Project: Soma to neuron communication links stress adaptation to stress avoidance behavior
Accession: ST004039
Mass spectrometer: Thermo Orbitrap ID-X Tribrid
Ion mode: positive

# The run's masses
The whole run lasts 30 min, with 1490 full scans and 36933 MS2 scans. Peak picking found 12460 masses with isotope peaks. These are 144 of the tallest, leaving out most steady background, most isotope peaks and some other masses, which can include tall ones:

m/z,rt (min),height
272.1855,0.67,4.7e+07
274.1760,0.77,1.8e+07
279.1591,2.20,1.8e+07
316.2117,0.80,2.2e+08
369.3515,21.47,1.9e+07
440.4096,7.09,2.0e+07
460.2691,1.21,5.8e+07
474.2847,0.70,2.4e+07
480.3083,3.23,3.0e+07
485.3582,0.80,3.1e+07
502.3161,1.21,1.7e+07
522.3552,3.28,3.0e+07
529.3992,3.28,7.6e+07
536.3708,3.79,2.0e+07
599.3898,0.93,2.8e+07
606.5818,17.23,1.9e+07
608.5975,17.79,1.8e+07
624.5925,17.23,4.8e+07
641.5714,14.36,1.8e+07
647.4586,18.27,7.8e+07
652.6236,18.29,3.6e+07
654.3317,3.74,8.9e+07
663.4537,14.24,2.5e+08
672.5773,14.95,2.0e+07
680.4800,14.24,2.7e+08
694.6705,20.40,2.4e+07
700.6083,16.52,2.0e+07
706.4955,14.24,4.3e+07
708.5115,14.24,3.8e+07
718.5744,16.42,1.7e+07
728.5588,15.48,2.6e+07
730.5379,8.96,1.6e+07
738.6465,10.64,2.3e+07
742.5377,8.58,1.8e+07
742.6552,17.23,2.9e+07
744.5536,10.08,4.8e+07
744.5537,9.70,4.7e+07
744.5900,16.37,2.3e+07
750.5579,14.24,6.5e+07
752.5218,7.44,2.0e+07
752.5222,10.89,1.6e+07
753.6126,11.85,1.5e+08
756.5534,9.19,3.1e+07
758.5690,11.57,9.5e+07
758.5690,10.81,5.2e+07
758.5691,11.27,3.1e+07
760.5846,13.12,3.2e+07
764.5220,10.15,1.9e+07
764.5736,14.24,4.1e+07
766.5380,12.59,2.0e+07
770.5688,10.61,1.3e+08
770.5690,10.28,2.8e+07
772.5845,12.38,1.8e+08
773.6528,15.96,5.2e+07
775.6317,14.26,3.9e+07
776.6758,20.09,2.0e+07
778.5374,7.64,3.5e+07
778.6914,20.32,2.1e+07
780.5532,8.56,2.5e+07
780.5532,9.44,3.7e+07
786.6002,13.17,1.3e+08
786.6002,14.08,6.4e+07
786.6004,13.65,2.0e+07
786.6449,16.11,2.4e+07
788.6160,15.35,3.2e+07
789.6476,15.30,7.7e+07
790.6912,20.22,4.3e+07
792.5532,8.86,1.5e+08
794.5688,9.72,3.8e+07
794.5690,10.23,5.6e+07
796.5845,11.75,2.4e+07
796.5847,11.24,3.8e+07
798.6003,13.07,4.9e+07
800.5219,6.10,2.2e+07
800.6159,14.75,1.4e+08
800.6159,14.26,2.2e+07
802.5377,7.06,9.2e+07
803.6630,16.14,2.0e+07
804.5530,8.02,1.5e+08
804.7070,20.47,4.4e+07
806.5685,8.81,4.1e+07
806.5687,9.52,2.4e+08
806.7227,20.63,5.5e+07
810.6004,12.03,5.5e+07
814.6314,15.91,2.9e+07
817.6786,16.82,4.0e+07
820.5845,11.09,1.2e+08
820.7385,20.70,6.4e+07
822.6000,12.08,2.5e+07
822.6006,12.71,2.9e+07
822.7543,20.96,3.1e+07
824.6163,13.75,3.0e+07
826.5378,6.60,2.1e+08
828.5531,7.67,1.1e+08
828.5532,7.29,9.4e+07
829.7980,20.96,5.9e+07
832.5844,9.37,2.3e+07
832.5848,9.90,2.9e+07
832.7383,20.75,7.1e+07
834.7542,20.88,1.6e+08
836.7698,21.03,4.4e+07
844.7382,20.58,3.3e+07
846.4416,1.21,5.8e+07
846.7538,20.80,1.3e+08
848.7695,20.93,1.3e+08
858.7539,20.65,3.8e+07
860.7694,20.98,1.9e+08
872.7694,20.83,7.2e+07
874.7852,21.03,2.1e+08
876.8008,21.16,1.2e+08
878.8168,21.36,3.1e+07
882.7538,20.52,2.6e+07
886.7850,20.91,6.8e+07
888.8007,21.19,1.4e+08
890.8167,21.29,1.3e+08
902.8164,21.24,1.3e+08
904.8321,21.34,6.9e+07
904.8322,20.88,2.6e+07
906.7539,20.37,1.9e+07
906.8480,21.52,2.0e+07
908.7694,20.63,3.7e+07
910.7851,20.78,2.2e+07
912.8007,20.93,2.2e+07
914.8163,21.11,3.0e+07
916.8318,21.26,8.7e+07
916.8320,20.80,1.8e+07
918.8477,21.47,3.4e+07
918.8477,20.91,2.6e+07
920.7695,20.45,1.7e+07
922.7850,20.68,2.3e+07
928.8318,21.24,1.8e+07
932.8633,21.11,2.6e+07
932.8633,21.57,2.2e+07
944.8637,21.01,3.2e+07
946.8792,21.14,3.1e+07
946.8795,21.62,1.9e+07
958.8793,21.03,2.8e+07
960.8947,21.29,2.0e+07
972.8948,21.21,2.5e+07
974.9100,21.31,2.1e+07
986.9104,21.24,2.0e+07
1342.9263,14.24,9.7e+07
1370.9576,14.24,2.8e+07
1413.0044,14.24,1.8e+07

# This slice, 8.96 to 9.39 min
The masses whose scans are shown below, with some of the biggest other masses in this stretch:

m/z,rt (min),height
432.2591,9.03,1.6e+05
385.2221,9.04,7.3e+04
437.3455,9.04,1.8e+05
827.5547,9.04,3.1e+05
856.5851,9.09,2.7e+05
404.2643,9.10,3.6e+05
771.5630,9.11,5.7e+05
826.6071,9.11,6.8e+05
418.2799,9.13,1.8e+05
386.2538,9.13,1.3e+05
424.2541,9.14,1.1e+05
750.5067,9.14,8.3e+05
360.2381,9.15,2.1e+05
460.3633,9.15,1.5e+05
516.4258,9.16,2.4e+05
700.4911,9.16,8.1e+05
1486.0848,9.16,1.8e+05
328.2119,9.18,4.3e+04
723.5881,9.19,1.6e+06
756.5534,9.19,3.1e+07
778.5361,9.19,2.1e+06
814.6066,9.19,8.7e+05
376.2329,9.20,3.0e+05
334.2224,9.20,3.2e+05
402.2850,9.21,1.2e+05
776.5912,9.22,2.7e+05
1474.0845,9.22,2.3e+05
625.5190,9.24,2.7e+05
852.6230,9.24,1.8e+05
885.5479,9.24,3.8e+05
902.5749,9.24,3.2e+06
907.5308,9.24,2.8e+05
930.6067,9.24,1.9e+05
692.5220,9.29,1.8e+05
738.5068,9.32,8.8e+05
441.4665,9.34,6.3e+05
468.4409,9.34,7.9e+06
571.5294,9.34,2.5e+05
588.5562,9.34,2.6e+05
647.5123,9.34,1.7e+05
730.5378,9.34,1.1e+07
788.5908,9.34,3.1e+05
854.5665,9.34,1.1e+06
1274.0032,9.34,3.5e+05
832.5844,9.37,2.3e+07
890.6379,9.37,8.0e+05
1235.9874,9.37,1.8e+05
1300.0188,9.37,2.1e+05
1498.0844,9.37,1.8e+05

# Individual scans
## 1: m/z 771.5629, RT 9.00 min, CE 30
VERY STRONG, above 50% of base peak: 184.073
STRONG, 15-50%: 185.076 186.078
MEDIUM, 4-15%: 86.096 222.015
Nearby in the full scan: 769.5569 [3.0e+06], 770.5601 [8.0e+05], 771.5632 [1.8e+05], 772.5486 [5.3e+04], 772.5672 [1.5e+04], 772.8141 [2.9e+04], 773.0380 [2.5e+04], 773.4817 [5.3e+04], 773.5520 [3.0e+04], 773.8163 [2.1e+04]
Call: Likely the lipid PC 34:4 (C42H76NO8P, [M+NH4]+).
Peaks: 86.096 = C5H12N+; 184.073 = C5H15NO4P+

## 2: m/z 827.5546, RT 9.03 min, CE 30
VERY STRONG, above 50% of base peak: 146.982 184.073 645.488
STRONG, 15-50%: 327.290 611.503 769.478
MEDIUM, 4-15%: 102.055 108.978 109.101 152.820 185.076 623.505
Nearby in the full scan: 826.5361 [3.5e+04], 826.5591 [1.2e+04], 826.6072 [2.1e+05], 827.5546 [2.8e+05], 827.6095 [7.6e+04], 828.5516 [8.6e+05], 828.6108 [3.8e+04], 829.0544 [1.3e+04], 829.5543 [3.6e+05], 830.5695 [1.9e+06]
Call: Fragments with one fitting formula: 109.101 C8H13+, 102.055 C4H8NO2+. No confident formula. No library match.

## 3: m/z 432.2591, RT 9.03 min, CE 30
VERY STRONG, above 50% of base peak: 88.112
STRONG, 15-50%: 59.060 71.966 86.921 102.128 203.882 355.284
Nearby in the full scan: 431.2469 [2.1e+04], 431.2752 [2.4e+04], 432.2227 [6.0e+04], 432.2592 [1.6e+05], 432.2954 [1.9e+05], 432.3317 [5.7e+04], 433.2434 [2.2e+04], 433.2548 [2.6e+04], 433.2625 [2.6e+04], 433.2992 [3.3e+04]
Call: Fragments with one fitting formula: 102.128 C6H16N+, 88.112 C5H14N+, 59.060 C2H7N2+. No confident formula. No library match. The spectrum may be mixed.

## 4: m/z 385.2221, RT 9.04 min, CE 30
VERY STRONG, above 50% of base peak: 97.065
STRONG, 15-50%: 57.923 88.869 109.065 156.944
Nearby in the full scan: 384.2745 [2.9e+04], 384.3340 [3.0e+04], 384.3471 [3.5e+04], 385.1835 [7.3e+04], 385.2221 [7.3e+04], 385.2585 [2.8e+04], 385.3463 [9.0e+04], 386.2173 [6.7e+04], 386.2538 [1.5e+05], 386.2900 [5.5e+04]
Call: Tentative composition C20H33O7+. The spectrum may be mixed.
Peaks: 97.065 = C6H9O+; 109.065 = C7H9O+

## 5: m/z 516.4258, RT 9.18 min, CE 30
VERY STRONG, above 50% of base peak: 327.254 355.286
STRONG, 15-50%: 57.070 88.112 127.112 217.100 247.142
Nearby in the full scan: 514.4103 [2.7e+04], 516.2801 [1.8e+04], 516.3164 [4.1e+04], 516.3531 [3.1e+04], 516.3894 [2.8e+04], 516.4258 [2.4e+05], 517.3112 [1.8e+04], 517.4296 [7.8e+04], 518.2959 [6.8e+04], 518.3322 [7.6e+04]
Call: Composition C29H58NO6+; not identified further.

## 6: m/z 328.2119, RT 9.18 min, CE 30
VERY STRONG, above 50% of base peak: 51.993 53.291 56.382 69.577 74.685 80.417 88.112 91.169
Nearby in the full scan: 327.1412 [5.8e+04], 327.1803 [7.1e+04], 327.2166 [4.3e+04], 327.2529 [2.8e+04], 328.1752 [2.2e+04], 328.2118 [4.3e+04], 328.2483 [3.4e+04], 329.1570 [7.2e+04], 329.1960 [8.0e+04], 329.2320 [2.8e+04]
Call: Tentative composition C17H30NO5+. This ion alone may not settle the call. Much of the strong signal is not assigned to this ion. The spectrum may be mixed.

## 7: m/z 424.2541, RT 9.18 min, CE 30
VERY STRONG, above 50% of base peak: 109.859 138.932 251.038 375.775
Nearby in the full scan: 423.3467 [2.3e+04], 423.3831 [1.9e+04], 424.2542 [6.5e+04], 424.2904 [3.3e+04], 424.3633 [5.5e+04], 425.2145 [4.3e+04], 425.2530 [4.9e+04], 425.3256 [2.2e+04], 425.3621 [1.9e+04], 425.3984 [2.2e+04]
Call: Tentative composition C19H38NO9+. This ion alone may not settle the call. Much of the strong signal is not assigned to this ion. The spectrum may be mixed.

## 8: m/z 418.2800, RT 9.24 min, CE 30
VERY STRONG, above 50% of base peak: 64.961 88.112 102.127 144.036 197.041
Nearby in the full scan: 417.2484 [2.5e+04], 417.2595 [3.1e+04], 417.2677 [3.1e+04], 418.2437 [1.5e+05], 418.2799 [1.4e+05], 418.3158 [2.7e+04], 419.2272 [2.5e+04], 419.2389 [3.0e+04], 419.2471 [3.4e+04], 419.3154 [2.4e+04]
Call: Tentative composition C21H40NO7+. This scan alone may not settle the call. Much of the strong signal is not assigned to this ion. The spectrum may be mixed.

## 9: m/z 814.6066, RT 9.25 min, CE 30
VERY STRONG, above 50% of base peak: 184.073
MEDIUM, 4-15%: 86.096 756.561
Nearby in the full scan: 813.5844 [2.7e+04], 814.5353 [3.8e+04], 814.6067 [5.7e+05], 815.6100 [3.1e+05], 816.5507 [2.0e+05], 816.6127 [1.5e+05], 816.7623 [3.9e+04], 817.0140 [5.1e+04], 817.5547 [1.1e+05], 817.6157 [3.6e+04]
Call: Tentative composition C44H85N3O8P+. This ion alone may not settle the call.
Peaks: 86.096 = C5H12N+; 184.073 = C5H15NO4P+

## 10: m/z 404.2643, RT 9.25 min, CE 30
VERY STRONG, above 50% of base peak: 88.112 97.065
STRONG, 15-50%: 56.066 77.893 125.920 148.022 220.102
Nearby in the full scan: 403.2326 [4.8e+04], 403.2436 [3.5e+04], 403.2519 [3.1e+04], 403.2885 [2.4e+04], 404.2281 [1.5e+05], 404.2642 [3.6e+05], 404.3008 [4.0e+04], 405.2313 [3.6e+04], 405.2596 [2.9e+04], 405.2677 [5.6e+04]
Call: Tentative composition C20H38NO7+. This scan alone may not settle the call. Much of the strong signal is not assigned to this ion.

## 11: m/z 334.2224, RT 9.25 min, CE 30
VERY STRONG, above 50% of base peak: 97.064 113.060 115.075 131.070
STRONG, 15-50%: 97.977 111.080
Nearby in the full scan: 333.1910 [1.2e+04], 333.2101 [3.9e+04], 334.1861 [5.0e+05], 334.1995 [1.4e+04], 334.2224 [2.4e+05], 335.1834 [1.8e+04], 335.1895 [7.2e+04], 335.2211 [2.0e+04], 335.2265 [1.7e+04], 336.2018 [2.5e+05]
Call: Ion C16H32NO6+, likely [M+NH4]+ of C16H28O6; structure open. The spectrum may be mixed.
Peaks: 97.064 = C6H9O+; 111.080 = C7H11O+; 113.060 = C6H9O2+; 115.075 = C6H11O2+; 131.070 = C6H11O3+

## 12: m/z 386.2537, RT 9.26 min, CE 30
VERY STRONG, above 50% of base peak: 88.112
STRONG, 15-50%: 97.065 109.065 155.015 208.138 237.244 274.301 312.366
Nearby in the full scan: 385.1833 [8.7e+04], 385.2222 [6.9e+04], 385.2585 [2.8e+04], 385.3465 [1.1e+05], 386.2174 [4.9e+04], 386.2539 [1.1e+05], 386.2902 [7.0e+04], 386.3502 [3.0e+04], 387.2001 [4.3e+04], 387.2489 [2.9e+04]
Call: Tentative composition C20H36NO6+. This scan alone may not settle the call. The spectrum may be mixed.
Peaks: 88.112 = C5H14N+; 97.065 = C6H9O+; 109.065 = C7H9O+

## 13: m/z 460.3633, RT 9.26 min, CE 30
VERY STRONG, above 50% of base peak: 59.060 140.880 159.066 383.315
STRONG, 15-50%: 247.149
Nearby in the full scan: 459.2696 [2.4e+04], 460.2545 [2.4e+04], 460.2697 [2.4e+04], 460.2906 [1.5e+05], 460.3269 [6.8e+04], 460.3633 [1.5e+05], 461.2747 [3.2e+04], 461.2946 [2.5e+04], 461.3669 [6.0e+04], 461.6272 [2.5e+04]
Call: Tentative composition C25H50NO6+. The spectrum may be mixed.

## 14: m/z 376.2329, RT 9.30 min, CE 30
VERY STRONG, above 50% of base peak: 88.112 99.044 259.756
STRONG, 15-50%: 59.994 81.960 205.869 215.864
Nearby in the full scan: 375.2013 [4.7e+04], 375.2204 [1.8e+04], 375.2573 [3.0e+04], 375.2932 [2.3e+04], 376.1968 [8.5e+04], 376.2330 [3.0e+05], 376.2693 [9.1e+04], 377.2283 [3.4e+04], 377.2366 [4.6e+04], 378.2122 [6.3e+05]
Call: Tentative composition C18H34NO7+. This scan alone may not settle the call. Much of the strong signal is not assigned to this ion.

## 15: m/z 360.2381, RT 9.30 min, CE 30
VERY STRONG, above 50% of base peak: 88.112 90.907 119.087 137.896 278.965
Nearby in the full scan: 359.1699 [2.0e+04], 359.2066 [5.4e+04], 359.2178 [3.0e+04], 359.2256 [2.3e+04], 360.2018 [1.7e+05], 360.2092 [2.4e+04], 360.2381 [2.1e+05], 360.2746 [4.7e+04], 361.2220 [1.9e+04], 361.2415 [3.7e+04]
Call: Tentative composition C18H34NO6+. This ion alone may not settle the call. Much of the strong signal is not assigned to this ion. The spectrum may be mixed.

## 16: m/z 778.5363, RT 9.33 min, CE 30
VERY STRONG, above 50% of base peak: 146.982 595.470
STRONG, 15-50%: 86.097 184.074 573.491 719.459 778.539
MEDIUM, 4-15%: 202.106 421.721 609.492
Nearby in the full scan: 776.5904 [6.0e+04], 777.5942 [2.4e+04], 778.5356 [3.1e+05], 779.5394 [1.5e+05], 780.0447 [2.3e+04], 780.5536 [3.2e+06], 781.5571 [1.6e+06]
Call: Tentative composition C42H78NNaO8P+. Likely class: Glycerophospholipids.
Peaks: 86.097 = C5H12N+; 146.982 = C2H5NaO4P+; 573.491 = C40H63NO+•; 719.459 = C39H69NaO8P+ loss of C3H9N; 778.539 = precursor

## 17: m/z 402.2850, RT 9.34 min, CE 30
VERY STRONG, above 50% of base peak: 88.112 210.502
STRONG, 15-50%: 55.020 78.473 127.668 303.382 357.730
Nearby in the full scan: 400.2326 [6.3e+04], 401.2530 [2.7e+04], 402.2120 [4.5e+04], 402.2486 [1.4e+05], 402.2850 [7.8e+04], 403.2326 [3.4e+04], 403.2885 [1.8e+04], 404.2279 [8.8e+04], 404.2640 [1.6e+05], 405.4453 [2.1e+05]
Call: Tentative composition C21H40NO6+. Much of the strong signal is not assigned to this ion. The spectrum may be mixed.

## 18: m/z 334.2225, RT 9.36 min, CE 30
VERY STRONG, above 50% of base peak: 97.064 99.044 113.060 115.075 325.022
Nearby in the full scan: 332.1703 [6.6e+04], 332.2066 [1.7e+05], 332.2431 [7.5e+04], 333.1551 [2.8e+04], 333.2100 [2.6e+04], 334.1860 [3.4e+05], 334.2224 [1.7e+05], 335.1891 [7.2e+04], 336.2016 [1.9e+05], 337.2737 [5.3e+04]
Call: Composition C16H32NO6+; not identified further. This scan alone may not settle the call. The spectrum may be mixed.
Peaks: 97.064 = C6H9O+; 99.044 = C5H7O2+; 113.060 = C6H9O2+; 115.075 = C6H11O2+

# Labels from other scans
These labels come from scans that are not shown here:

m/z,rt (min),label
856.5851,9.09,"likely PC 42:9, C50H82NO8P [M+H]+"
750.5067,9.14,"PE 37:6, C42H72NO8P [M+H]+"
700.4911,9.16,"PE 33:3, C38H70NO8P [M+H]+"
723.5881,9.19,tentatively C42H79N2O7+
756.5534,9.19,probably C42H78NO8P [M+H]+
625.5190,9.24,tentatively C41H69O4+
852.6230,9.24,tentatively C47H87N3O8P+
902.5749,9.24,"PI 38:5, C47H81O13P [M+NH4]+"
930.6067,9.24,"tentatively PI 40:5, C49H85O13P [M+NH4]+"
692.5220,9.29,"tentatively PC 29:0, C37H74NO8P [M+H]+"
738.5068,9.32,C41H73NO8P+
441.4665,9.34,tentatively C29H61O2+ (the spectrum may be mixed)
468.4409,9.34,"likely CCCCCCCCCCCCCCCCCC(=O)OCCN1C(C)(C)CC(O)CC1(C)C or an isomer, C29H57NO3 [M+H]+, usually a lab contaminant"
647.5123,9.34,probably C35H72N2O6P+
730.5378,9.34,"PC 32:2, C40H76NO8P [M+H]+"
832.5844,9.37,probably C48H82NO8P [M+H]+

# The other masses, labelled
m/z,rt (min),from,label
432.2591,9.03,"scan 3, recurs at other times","no label (perhaps background, or a peak's tail)"
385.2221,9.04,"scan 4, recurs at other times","tentatively C20H33O7+ (the spectrum may be mixed) (perhaps background, or a peak's tail)"
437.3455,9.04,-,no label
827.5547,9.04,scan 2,no label
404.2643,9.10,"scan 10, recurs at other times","tentatively C20H38NO7+ (the spectrum may be mixed) (perhaps background, or a peak's tail)"
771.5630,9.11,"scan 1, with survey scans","probably an isotope peak of 768.5533, and not the ion that its scan alone suggests"
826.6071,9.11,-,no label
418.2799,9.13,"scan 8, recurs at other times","tentatively C21H40NO7+ (the spectrum may be mixed) (perhaps background, or a peak's tail)"
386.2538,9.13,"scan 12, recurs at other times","tentatively C20H36NO6+ (the spectrum may be mixed) (perhaps background, or a peak's tail)"
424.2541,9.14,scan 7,tentatively C19H38NO9+ (the spectrum may be mixed)
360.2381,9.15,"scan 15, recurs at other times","tentatively C18H34NO6+ (the spectrum may be mixed) (perhaps background, or a peak's tail)"
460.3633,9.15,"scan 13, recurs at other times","tentatively C25H50NO6+ (the spectrum may be mixed) (perhaps background, or a peak's tail)"
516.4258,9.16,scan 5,probably C29H58NO6+
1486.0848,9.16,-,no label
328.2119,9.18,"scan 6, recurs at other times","tentatively C17H30NO5+ (the spectrum may be mixed) (perhaps background, or a peak's tail)"
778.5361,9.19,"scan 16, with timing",probably [M+Na]+ of the molecule that gives 756.5534 (C42H78NO8P)
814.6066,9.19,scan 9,tentatively C44H85N3O8P+
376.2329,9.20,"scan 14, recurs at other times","tentatively C18H34NO7+ (the spectrum may be mixed) (perhaps background, or a peak's tail)"
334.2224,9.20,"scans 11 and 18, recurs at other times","probably C16H28O6 [M+NH4]+ (the spectrum may be mixed) (perhaps background, or a peak's tail)"
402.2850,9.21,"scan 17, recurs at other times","tentatively C21H40NO6+ (the spectrum may be mixed) (perhaps background, or a peak's tail)"
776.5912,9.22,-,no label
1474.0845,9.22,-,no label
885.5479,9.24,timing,probably [M+H]+ of the molecule that gives 902.5749 (PI 38:5)
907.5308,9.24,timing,probably [M+Na]+ of the molecule that gives 902.5749 (PI 38:5)
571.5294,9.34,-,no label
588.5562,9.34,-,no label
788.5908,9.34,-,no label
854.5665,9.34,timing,probably [M+Na]+ of the molecule that gives 832.5844 (C48H82NO8P)
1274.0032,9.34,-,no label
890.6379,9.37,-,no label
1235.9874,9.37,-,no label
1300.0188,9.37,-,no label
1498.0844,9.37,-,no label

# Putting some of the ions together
- At 9.19 min, 2 masses probably come from one molecule, C42H78NO8P: 756.5534 [M+H]+ and 778.5361 [M+Na]+.
- At 9.24 min, 3 masses probably come from one molecule, PI 38:5 (C47H81O13P): 902.5749 [M+NH4]+, 885.5479 [M+H]+ and 907.5308 [M+Na]+.
- At 9.37 min, 2 masses probably come from one molecule, C48H82NO8P: 832.5844 [M+H]+ and 854.5665 [M+Na]+.